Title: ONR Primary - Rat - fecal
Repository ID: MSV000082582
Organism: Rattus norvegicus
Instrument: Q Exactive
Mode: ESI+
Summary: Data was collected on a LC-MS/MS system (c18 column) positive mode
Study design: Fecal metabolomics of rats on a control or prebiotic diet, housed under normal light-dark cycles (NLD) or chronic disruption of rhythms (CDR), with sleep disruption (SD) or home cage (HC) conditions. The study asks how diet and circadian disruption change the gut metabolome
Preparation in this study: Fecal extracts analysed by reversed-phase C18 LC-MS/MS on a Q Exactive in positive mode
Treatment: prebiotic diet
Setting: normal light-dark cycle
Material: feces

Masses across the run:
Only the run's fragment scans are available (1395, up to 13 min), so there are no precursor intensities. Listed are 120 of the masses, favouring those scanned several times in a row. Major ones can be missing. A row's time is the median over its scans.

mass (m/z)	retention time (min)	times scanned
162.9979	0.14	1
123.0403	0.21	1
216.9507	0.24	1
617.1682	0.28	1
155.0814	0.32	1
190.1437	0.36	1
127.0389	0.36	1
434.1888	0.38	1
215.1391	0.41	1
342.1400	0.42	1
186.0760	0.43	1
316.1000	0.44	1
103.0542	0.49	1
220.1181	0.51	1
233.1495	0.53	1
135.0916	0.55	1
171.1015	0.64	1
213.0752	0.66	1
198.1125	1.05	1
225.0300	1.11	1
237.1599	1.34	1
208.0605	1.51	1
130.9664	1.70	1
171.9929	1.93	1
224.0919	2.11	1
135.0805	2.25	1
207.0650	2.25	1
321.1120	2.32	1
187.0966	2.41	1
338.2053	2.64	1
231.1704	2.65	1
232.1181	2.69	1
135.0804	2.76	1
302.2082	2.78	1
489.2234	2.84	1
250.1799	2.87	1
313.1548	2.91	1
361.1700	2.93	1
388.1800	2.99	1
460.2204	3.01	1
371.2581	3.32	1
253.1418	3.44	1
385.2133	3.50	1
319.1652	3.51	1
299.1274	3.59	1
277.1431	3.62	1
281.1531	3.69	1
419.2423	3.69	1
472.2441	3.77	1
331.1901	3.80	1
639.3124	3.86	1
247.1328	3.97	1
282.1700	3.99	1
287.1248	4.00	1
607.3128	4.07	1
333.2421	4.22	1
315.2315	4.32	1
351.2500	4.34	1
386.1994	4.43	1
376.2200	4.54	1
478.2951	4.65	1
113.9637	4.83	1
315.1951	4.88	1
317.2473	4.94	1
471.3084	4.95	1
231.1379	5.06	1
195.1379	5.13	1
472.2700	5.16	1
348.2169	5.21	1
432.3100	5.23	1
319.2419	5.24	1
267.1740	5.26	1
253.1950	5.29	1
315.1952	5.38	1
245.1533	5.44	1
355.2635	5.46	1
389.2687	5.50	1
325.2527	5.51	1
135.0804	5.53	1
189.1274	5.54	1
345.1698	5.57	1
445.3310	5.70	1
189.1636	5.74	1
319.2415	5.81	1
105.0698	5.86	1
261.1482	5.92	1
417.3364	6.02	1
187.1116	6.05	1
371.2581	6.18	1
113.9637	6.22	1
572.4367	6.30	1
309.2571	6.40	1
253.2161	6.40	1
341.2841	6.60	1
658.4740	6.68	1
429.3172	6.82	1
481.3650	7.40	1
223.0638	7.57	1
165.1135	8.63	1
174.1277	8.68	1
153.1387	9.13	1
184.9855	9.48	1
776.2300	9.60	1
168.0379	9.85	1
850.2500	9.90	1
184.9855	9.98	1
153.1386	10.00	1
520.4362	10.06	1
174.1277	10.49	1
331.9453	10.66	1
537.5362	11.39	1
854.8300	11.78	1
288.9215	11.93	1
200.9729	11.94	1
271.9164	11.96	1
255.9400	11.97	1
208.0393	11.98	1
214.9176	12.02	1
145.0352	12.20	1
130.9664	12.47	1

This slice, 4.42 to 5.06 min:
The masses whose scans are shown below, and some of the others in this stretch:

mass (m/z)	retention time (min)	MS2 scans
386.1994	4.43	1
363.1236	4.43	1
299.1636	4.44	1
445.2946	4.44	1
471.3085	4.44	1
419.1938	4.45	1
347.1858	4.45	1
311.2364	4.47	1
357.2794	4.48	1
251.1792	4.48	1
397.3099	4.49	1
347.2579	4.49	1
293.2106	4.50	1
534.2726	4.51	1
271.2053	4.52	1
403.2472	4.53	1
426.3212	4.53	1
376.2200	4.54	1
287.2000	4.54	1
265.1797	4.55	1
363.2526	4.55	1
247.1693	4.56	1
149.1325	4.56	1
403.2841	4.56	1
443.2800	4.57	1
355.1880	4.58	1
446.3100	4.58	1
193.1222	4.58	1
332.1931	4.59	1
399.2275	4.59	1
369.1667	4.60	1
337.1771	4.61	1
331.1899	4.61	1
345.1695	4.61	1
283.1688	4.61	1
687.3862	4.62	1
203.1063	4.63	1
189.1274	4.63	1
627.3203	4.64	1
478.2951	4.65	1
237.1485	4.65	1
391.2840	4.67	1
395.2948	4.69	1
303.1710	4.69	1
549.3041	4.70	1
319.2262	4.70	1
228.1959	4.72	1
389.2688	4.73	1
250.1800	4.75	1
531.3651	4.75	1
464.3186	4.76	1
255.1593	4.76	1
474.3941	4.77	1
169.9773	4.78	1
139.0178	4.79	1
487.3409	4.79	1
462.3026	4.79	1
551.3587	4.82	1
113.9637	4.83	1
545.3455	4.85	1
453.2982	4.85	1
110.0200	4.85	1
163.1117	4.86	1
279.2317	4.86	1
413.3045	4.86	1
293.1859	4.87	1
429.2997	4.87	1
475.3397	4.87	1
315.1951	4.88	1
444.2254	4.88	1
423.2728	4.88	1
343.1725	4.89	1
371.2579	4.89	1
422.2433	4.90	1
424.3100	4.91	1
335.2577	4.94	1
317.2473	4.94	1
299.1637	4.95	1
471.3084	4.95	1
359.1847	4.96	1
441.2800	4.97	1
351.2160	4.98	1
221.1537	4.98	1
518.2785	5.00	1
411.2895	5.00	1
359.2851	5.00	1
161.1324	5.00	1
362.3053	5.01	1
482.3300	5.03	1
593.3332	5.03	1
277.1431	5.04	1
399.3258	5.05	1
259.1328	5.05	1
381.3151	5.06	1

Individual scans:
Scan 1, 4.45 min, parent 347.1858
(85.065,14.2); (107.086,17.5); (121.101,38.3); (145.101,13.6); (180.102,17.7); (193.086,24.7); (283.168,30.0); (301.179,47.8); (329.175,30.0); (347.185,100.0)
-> The ion is C20H27O5+.
Peaks:
347.185 precursor
329.175 C20H25O4+ (H2O lost)
193.086 C11H13O3+
145.101 C11H13+
121.101 C9H13+
107.086 C8H11+
85.065 C5H9O+

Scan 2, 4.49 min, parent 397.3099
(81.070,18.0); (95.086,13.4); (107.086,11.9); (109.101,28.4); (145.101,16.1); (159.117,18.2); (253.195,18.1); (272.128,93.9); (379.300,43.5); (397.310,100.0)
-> The ion is C27H41O2+. Class: Steroids and steroid derivatives.
Peaks:
397.310 precursor
379.300 C27H39O+ (H2O lost)
253.195 C19H25+
159.117 C12H15+
145.101 C11H13+
109.101 C8H13+
107.086 C8H11+
95.086 C7H11+
81.070 C6H9+

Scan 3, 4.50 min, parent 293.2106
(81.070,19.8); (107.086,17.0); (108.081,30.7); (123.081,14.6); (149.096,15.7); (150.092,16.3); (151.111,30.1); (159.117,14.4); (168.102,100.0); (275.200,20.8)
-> The ion is C18H29O3+. Class: Fatty Acyls.
Peaks:
275.200 C18H27O2+ (H2O lost)
159.117 C12H15+
151.111 C10H15O+
149.096 C10H13O+
123.081 C8H11O+
107.086 C8H11+
81.070 C6H9+

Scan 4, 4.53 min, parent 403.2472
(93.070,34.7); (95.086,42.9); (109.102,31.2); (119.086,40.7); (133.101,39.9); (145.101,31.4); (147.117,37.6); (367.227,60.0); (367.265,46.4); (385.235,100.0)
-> Losses from the precursor: 2 H2O to 367.227. Fragments with one fitting formula: 147.117 C11H15+, 145.101 C11H13+, 133.101 C10H13+, 119.086 C9H11+, 109.102 C8H13+, 95.086 C7H11+, 93.070 C7H9+.

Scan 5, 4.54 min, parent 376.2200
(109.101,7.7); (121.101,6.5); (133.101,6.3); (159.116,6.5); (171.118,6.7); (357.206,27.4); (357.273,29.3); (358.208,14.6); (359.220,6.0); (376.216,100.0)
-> Fragments with one fitting formula: 171.118 C13H15+, 159.116 C12H15+, 133.101 C10H13+, 121.101 C9H13+, 109.101 C8H13+.

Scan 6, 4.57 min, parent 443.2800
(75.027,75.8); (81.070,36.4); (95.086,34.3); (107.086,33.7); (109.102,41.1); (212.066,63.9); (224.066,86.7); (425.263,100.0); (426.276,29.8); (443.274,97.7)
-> Fragments with one fitting formula: 109.102 C8H13+, 107.086 C8H11+, 95.086 C7H11+, 81.070 C6H9+.

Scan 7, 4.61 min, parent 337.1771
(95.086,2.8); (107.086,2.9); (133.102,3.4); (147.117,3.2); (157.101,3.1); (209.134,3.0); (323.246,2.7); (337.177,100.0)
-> Tentative composition C20H26NaO3+.
Peaks:
337.177 precursor
209.134 C16H17+
157.101 C12H13+
147.117 C11H15+
133.102 C10H13+
107.086 C8H11+
95.086 C7H11+

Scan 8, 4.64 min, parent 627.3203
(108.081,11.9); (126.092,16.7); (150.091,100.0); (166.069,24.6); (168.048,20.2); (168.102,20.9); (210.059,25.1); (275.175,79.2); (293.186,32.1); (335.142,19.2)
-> Likely formula C33H46N4O6S ([M+H]+, ion C33H47N4O6S+).
Peaks:
335.142 C17H23N2O3S+
293.186 C16H25N2O3+
275.175 C16H23N2O2+
210.059 C10H12NO2S+
168.102 C9H14NO2+
168.048 C8H10NOS+
166.069 C9H12NS+
150.091 C9H12NO+
126.092 C7H12NO+
108.081 C7H10N+

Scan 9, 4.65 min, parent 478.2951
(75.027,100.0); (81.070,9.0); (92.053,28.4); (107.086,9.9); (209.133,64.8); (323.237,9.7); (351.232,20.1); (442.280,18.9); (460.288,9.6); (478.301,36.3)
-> Fragments with one fitting formula: 107.086 C8H11+, 81.070 C6H9+.

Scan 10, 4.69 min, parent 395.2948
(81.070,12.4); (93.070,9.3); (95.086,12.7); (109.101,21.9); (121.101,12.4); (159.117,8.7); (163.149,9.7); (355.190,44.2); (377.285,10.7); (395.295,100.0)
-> The ion is C27H39O2+. A better scan would help confirm this.
Possible structures (probability):
Calcipotriol, C=C1C(=CC=C2CCCC3(C)C2CCC3C(C)C=CC(O)C2CC2)CC(O)CC1O as [M+H-H2O]+: 26%
C=C1CCC(O)CC1=CC=C1CCCC2(C)C(C(C)CC#CC(C)(C)O)=CCC12 as [M+H]+: 7%
other: 67%
Peaks:
395.295 precursor
377.285 C27H37O+ (H2O lost)
163.149 C12H19+
159.117 C12H15+
121.101 C9H13+
109.101 C8H13+
95.086 C7H11+
93.070 C7H9+
81.070 C6H9+

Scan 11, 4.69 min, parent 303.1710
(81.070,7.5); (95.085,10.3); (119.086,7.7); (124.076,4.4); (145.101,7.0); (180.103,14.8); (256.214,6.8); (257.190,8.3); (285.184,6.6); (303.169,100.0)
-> Tentative composition C17H23N2O3+. A better scan would help confirm this.
Peaks:
303.169 precursor
180.103 C10H14NO2+
145.101 C11H13+
124.076 C7H10NO+
119.086 C9H11+
95.085 C7H11+
81.070 C6H9+

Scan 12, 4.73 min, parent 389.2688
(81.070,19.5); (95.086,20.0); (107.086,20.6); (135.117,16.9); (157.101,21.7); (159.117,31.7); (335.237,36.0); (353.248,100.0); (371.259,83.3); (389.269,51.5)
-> Likely formula C24H40O6 ([M+H-2H2O]+, ion C24H37O4+).
Possible structures (probability):
3beta,7alpha,12alpha-Trihydroxychol-5-en-24-oic Acid, CC(CCC(=O)O)C1CCC2C3C(O)C=C4CC(O)CCC4(C)C3CC(O)C12C as [M+H-H2O]+: 11%
CC(CCC(=O)O)C1CCC2C3C(O)C(O)C4CC(O)CCC4(C)C3CC(O)C12C as [M+H-2H2O]+: 5%
CC(CCC(=O)O)C1CCC2C3C(=O)C(O)C4CC(O)CCC4(C)C3CCC12C as [M+H-H2O]+: 4%
other: 80%
Peaks:
389.269 precursor
371.259 C24H35O3+ (H2O lost)
353.248 C24H33O2+ (2 H2O lost)
335.237 C24H31O+ (3 H2O lost)
159.117 C12H15+
157.101 C12H13+
135.117 C10H15+
107.086 C8H11+
95.086 C7H11+
81.070 C6H9+

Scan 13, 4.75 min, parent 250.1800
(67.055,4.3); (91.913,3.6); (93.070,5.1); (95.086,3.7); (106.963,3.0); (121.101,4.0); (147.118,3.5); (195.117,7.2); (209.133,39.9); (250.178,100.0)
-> Fragments with one fitting formula: 147.118 C11H15+, 121.101 C9H13+, 95.086 C7H11+, 93.070 C7H9+, 67.055 C5H7+.

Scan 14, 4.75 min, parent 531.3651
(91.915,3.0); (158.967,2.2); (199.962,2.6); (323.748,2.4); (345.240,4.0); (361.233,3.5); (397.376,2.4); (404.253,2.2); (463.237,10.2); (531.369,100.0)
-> Tentative composition C30H52NaO6+.

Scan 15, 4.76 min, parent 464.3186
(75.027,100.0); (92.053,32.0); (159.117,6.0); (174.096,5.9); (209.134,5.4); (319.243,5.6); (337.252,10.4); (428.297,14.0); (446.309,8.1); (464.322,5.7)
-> Tentatively CSCCNC(=O)CCC(C)C1CCC2C3C(O)CC4CC(O)CCC4(C)C3CC(O)C12C (C27H47NO4S, [M+H-H2O]+). Class: Steroids and steroid derivatives.
Possible structures for C27H47NO4S [M+H-H2O]+ (probability):
CSCCNC(=O)CCC(C)C1CCC2C3C(O)CC4CC(O)CCC4(C)C3CC(O)C12C: 57%
CSCCNC(=O)CCC(C)C1CCC2C3C(O)C(O)C4CC(O)CCC4(C)C3CCC12C: 9%
other: 34%
Peaks:
464.322 precursor
446.309 C27H44NO2S+ (H2O lost)
428.297 C27H42NOS+ (2 H2O lost)
337.252 C24H33O+
319.243 C24H31+
174.096 C8H16NOS+
159.117 C12H15+
92.053 C3H10NS+
75.027 C3H7S+

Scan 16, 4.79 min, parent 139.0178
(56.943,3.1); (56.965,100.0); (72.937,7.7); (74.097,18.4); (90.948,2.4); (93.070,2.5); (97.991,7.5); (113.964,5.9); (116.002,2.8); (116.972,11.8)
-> Likely inorganic or metal-containing ion.

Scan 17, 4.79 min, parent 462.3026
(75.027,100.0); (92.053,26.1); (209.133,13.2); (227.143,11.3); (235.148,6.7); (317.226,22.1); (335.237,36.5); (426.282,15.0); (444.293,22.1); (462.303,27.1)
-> Tentatively CSCCNC(=O)CCC(C)C1CCC2C3C(=O)CC4CC(O)CCC4(C)C3CC(O)C12C (C27H45NO4S, [M+H-H2O]+).
Possible structures for C27H45NO4S [M+H-H2O]+ (probability):
CSCCNC(=O)CCC(C)C1CCC2C3C(=O)CC4CC(O)CCC4(C)C3CC(O)C12C: 56%
other: 44%
Peaks:
462.303 precursor
444.293 C27H42NO2S+ (H2O lost)
426.282 C27H40NOS+ (2 H2O lost)
335.237 C24H31O+
317.226 C24H29+
235.148 C18H19+
227.143 C16H19O+
209.133 C16H17+
92.053 C3H10NS+
75.027 C3H7S+

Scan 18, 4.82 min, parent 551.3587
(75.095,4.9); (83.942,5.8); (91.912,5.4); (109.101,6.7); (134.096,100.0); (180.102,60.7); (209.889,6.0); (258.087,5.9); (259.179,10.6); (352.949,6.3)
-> Fragments with one fitting formula: 134.096 C9H12N+, 109.101 C8H13+. Tentative formulas, best first: C32H47N4O4+, score 0.08.

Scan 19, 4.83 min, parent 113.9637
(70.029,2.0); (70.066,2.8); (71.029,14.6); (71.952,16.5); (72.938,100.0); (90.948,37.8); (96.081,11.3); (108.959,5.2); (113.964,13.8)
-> Probably not a sample metabolite as such: iron adduct ion, FeC2H4NO+.

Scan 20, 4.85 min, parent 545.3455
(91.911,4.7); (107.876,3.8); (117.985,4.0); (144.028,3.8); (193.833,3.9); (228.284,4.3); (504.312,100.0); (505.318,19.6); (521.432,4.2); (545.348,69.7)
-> Tentative composition C30H50NaO7+. A better scan would help confirm this. Some main peaks are unassigned, so the spectrum may be mixed.

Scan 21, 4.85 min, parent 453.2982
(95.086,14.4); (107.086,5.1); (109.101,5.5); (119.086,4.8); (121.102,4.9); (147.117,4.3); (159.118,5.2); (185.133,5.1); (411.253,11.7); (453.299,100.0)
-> Tentative composition C27H42NaO4+. This ion alone may not settle the call.
Peaks:
453.299 precursor
411.253 C24H36NaO4+ (C3H6 lost)
185.133 C14H17+
159.118 C12H15+
147.117 C11H15+
121.102 C9H13+
119.086 C9H11+
109.101 C8H13+
107.086 C8H11+
95.086 C7H11+

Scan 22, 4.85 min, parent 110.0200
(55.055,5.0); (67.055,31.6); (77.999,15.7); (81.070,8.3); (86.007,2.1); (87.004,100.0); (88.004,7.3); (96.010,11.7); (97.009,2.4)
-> No annotation.

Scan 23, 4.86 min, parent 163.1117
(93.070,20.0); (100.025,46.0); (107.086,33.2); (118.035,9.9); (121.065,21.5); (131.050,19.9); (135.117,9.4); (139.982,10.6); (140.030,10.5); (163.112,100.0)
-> The ion is C11H15O+. A better scan would help confirm this.
Peaks:
163.112 precursor
135.117 C10H15+ (CO lost)
121.065 C8H9O+ (C3H6 lost)
107.086 C8H11+ (C3H4O lost)
93.070 C7H9+ (C4H6O lost)

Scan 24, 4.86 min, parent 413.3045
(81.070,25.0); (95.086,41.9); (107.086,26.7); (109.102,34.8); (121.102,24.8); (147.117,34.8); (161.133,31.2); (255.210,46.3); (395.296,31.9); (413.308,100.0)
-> The ion is C27H41O3+. Class: Steroids and steroid derivatives.
Peaks:
413.308 precursor
395.296 C27H39O2+ (H2O lost)
161.133 C12H17+
147.117 C11H15+
121.102 C9H13+
109.102 C8H13+
107.086 C8H11+
95.086 C7H11+
81.070 C6H9+

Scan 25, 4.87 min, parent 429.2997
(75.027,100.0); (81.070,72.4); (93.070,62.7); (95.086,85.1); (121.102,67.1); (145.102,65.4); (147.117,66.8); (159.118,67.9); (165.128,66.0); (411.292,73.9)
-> The ion is C27H41O4+.
Peaks:
165.128 C11H17O+
159.118 C12H15+
147.117 C11H15+
145.102 C11H13+
121.102 C9H13+
95.086 C7H11+
93.070 C7H9+
81.070 C6H9+

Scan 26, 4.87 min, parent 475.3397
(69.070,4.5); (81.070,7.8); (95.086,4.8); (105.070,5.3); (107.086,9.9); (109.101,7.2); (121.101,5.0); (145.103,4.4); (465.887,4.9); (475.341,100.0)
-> Tentative composition C29H47O5+. A better scan would help confirm this.
Peaks:
475.341 precursor
121.101 C9H13+
109.101 C8H13+
107.086 C8H11+
105.070 C8H9+
95.086 C7H11+
81.070 C6H9+
69.070 C5H9+

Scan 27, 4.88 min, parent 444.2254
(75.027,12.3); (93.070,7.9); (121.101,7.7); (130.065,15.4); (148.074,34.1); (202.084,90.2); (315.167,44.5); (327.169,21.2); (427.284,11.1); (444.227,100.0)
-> Tentative composition C25H31N3NaO3+. A better scan would help confirm this.
Peaks:
444.227 precursor
327.169 C17H24N2NaO3+
315.167 C16H24N2NaO3+
202.084 C10H13NNaO2+
148.074 C7H11NNaO+
130.065 C9H8N+
121.101 C9H13+
93.070 C7H9+

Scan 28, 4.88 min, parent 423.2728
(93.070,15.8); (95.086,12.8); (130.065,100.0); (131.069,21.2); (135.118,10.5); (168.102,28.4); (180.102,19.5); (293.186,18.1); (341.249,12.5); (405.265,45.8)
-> Tentative composition C24H39O6+. A better scan would help confirm this. Some main peaks are unassigned, so the spectrum may be mixed.

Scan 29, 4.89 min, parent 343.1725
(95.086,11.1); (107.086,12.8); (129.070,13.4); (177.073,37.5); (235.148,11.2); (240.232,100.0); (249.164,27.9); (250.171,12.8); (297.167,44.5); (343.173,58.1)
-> Tentative composition C21H27O2S+.
Peaks:
343.173 precursor
297.167 C20H25S+ (CH2O2 lost)
250.171 C19H22+•
249.164 C19H21+ (C2H6O2S lost)
235.148 C18H19+
177.073 C11H13S+
129.070 C10H9+
107.086 C8H11+
95.086 C7H11+

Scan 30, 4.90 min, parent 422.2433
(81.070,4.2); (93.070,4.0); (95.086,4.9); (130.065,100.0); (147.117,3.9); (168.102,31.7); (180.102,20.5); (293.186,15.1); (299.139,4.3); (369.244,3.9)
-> Likely formula C25H31N3O3 ([M+H]+, ion C25H32N3O3+).
Peaks:
299.139 C17H19N2O3+
293.186 C16H25N2O3+
180.102 C10H14NO2+
168.102 C9H14NO2+
130.065 C9H8N+
95.086 C7H11+
81.070 C6H9+

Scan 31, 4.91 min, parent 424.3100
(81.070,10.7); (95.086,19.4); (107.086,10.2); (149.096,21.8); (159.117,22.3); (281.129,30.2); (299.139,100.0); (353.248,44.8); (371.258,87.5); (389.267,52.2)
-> Fragments with one fitting formula: 159.117 C12H15+, 149.096 C10H13O+, 107.086 C8H11+, 95.086 C7H11+, 81.070 C6H9+.

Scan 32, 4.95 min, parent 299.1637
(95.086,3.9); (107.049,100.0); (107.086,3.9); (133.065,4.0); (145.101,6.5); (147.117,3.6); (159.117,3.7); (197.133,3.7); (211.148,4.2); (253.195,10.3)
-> Likely formula C19H22O3 ([M+H]+, ion C19H23O3+).
Possible structures for C19H22O3 [M+H]+ (probability):
1,7-bis(4-hydroxyphenyl)heptan-3-one, O=C(CCCCc1ccc(O)cc1)CCc1ccc(O)cc1: 10%
other: 90%
Peaks:
211.148 C16H19+ (C3H4O3 lost)
145.101 C11H13+
133.065 C9H9O+
107.049 C7H7O+

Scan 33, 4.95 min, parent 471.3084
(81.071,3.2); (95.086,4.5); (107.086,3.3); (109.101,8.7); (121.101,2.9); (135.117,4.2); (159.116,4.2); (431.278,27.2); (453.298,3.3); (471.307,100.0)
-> Tentative composition C27H44NaO5+.
Possible structures for C27H44O5 [M+Na]+ (probability):
C=CCC1C(O)C2C(CC(O)C3(C)C(C(C)CCC(=O)O)CCC23)C2(C)CCC(O)CC12: 6%
C=CCOC(=O)CCC(C)C1CCC2C3C(O)CC4CC(O)CCC4(C)C3CC(O)C12C: 5%
other: 89%
Peaks:
471.307 precursor
453.298 C27H42NaO4+ (H2O lost)
159.116 C12H15+
135.117 C10H15+
121.101 C9H13+
109.101 C8H13+
107.086 C8H11+
95.086 C7H11+
81.071 C6H9+

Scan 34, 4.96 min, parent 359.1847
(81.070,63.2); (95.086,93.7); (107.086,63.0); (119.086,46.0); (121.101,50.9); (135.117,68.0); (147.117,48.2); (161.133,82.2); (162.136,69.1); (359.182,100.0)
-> Tentative composition C21H27O5+. A better scan would help confirm this.
Possible structures for C21H26O5 [M+H]+ (probability):
Malabaricone C, O=C(CCCCCCCCc1ccc(O)c(O)c1)c1c(O)cccc1O: 12%
other: 88%
Peaks:
359.182 precursor
161.133 C12H17+
147.117 C11H15+
135.117 C10H15+
121.101 C9H13+
119.086 C9H11+
107.086 C8H11+
95.086 C7H11+
81.070 C6H9+

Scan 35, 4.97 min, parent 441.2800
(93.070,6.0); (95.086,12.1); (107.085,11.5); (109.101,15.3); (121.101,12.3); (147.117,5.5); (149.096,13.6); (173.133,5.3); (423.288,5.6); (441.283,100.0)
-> Fragments with one fitting formula: 173.133 C13H17+, 149.096 C10H13O+, 147.117 C11H15+, 121.101 C9H13+, 109.101 C8H13+, 107.085 C8H11+, 95.086 C7H11+, 93.070 C7H9+. Tentative formulas, best first: C31H37O2+, score 0.26.

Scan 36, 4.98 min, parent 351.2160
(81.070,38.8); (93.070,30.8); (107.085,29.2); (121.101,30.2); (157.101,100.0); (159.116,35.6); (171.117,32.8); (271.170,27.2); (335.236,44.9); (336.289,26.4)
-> Likely formula C20H30O5 ([M+H]+, ion C20H31O5+).
Possible structures for C20H30O5 [M+H]+ (probability):
Andrographolide, C=C1CCC2C(C)(CO)C(O)CCC2(C)C1CC=C1C(=O)OCC1O: 44%
CC1C2=CC(=O)OC2(O)CC2C1C(O)CC1C(C)(CO)CCCC21C: 11%
C=C1CCC2C(C)(CO)C(O)CCC2(C)C1CC(O)C1=CCOC1=O: 8%
CC1CCC2(CO)C(CO)=CC(O)CC2C1(C)CCC1=CCOC1=O: 3%
other: 34%
Peaks:
271.170 C18H23O2+
171.117 C13H15+
157.101 C12H13+
121.101 C9H13+
107.085 C8H11+
93.070 C7H9+
81.070 C6H9+

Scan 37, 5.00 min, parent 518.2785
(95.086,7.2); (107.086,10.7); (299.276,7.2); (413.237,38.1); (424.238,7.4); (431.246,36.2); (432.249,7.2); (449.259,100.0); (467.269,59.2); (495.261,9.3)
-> Fragments with one fitting formula: 107.086 C8H11+, 95.086 C7H11+. Tentative formulas, best first: C25H44NO8S+, score 0.37.

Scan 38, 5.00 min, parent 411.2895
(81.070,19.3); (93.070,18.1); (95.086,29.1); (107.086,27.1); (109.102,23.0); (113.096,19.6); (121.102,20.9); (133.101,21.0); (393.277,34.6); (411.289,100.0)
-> The ion is C27H39O3+. Class: Steroids and steroid derivatives.
Peaks:
411.289 precursor
133.101 C10H13+
121.102 C9H13+
113.096 C7H13O+
109.102 C8H13+
107.086 C8H11+
95.086 C7H11+
93.070 C7H9+
81.070 C6H9+

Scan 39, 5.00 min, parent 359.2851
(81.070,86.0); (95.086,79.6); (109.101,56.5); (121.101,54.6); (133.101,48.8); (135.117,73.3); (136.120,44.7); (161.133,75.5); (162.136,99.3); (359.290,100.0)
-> Fragments with one fitting formula: 135.117 C10H15+, 133.101 C10H13+, 121.101 C9H13+, 109.101 C8H13+, 95.086 C7H11+, 81.070 C6H9+.

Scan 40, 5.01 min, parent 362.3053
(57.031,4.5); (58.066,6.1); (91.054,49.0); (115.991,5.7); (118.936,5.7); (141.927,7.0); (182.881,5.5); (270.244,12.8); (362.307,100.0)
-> [M]+ of C23H40NO2; probably C[N+](C)(CCCCCCCCCCCCCC(=O)O)Cc1ccccc1 or a near isomer.
Peaks:
362.307 precursor
270.244 C16H32NO2+ (C7H8 lost)
91.054 C7H7+
58.066 C3H8N+

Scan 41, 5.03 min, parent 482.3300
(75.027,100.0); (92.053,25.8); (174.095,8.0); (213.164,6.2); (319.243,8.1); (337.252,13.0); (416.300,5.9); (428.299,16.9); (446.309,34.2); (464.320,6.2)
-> Tentatively CSCCNC(=O)CCC(C)C1CCC2C3C(O)C(O)C4CC(O)CCC4(C)C3CCC12C (C27H47NO4S, [M+H]+). Class: Steroids and steroid derivatives.
Possible structures for C27H47NO4S [M+H]+ (probability):
CSCCNC(=O)CCC(C)C1CCC2C3C(O)C(O)C4CC(O)CCC4(C)C3CCC12C: 57%
CSCCNC(=O)CCC(C)C1CCC2C3C(O)CC4CC(O)CCC4(C)C3CC(O)C12C: 17%
other: 26%
Peaks:
464.320 C27H46NO3S+ (H2O lost)
446.309 C27H44NO2S+ (2 H2O lost)
428.299 C27H42NOS+ (3 H2O lost)
416.300 C26H42NOS+
337.252 C24H33O+
319.243 C24H31+
213.164 C16H21+
174.095 C8H16NOS+
92.053 C3H10NS+
75.027 C3H7S+

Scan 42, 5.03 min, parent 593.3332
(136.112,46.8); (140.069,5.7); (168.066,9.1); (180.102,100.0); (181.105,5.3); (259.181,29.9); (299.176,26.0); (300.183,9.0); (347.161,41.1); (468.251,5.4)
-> Tentatively Urobilinogen, CCC1=C(C)C(Cc2[nH]c(Cc3[nH]c(CC4NC(=O)C(C)=C4CC)c(C)c3CCC(=O)O)c(CCC(=O)O)c2C)NC1=O (C33H44N4O6, [M+H]+). Class: Tetrapyrroles and derivatives.
Possible structures for C33H44N4O6 [M+H]+ (probability):
Urobilinogen, CCC1=C(C)C(Cc2[nH]c(Cc3[nH]c(CC4NC(=O)C(C)=C4CC)c(C)c3CCC(=O)O)c(CCC(=O)O)c2C)NC1=O: 61%
CCC1=C(C)C(Cc2[nH]c(Cc3[nH]c(CC4NC(=O)C(CC)=C4C)c(C)c3CCC(=O)O)c(CCC(=O)O)c2C)NC1=O: 8%
other: 31%
Peaks:
468.251 C26H34N3O5+
347.161 C18H23N2O5+
299.176 C18H23N2O2+
259.181 C16H23N2O+
180.102 C10H14NO2+
168.066 C8H10NO3+
136.112 C9H14N+

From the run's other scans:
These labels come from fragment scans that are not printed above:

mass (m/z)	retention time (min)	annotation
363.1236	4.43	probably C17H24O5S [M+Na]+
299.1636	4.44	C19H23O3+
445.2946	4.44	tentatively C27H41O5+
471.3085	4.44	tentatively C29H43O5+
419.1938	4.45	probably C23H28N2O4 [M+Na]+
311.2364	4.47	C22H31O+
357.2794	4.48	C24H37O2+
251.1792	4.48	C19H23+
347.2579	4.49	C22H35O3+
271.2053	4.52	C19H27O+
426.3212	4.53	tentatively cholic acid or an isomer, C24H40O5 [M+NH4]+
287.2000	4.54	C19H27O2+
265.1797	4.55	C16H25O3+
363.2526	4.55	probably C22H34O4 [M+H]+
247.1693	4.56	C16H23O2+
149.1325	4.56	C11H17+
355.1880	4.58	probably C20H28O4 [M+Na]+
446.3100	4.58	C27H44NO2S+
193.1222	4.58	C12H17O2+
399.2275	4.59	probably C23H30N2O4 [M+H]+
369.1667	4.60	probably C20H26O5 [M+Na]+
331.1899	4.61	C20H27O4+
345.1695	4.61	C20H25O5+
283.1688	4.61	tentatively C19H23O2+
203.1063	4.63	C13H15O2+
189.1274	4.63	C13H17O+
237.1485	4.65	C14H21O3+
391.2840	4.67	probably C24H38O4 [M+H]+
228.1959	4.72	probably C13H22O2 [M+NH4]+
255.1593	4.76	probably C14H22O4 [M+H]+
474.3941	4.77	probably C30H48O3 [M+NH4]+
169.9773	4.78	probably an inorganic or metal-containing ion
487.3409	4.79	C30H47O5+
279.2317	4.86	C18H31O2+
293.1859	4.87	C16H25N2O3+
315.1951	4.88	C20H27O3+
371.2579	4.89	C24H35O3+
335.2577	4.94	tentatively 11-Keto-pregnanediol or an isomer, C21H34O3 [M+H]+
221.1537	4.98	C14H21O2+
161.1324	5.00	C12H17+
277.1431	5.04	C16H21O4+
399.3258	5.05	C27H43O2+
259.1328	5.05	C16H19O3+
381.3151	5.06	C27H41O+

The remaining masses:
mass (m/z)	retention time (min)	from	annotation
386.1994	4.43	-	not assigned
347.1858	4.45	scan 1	C20H27O5+
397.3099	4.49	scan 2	C27H41O2+
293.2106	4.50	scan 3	C18H29O3+
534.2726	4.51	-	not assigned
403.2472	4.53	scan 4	not assigned
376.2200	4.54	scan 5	not assigned
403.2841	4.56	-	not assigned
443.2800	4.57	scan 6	not assigned
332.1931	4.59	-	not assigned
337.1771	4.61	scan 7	tentatively C20H26NaO3+
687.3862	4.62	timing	probably [2M+Na]+ of the molecule that gives 355.1880 (C20H28O4)
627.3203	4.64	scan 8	probably C33H46N4O6S [M+H]+
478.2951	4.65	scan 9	not assigned
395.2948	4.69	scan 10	probably C27H39O2+
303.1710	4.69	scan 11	tentatively C17H23N2O3+
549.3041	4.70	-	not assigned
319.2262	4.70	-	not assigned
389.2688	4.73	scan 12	probably C24H40O6 [M+H-2H2O]+
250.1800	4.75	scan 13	not assigned
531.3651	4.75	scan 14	tentatively C30H52NaO6+
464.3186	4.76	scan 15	tentatively CSCCNC(=O)CCC(C)C1CCC2C3C(O)CC4CC(O)CCC4(C)C3CC(O)C12C, C27H47NO4S [M+H-H2O]+
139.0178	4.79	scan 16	probably an inorganic or metal-containing ion
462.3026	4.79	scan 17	tentatively CSCCNC(=O)CCC(C)C1CCC2C3C(=O)CC4CC(O)CCC4(C)C3CC(O)C12C, C27H45NO4S [M+H-H2O]+
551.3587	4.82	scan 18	not assigned
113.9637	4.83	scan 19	probably an iron adduct ion
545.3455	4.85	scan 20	tentatively C30H50NaO7+ (the spectrum may be mixed)
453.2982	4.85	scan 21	tentatively C27H42NaO4+
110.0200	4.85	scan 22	not assigned
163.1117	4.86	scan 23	probably C11H15O+
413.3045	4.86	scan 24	C27H41O3+
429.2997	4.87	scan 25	C27H41O4+
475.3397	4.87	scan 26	tentatively C29H47O5+
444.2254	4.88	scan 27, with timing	probably [M+Na]+ of the molecule that gives 422.2433 (C25H31N3O3)
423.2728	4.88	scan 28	tentatively C24H39O6+ (the spectrum may be mixed)
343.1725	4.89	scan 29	tentatively C21H27O2S+
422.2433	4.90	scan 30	probably C25H31N3O3 [M+H]+
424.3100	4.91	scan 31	not assigned
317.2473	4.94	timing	probably [M+H-H2O]+ of the molecule that gives 335.2577 (tentatively 11-Keto-pregnanediol or an isomer)
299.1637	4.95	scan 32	probably C19H22O3 [M+H]+
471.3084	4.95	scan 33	tentatively C27H44NaO5+
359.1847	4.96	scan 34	tentatively C21H27O5+
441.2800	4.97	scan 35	not assigned
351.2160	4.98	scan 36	probably C20H30O5 [M+H]+
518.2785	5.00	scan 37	not assigned
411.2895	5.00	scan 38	C27H39O3+
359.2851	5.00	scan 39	not assigned
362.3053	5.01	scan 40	likely C[N+](C)(CCCCCCCCCCCCCC(=O)O)Cc1ccccc1 or an isomer, C23H40NO2 [M]+
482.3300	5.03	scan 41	tentatively CSCCNC(=O)CCC(C)C1CCC2C3C(O)C(O)C4CC(O)CCC4(C)C3CCC12C, C27H47NO4S [M+H]+
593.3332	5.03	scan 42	tentatively Urobilinogen, C33H44N4O6 [M+H]+

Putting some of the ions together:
- At 4.58 min, 2 masses probably come from one molecule, C20H28O4: 355.1880 [M+Na]+ and 687.3862 [2M+Na]+.
- At 4.90 min, 2 masses probably come from one molecule, C25H31N3O3: 422.2433 [M+H]+ and 444.2254 [M+Na]+.
- At 4.94 min, 2 masses probably come from one molecule, tentatively 11-Keto-pregnanediol or an isomer (C21H34O3): 335.2577 [M+H]+ and 317.2473 [M+H-H2O]+.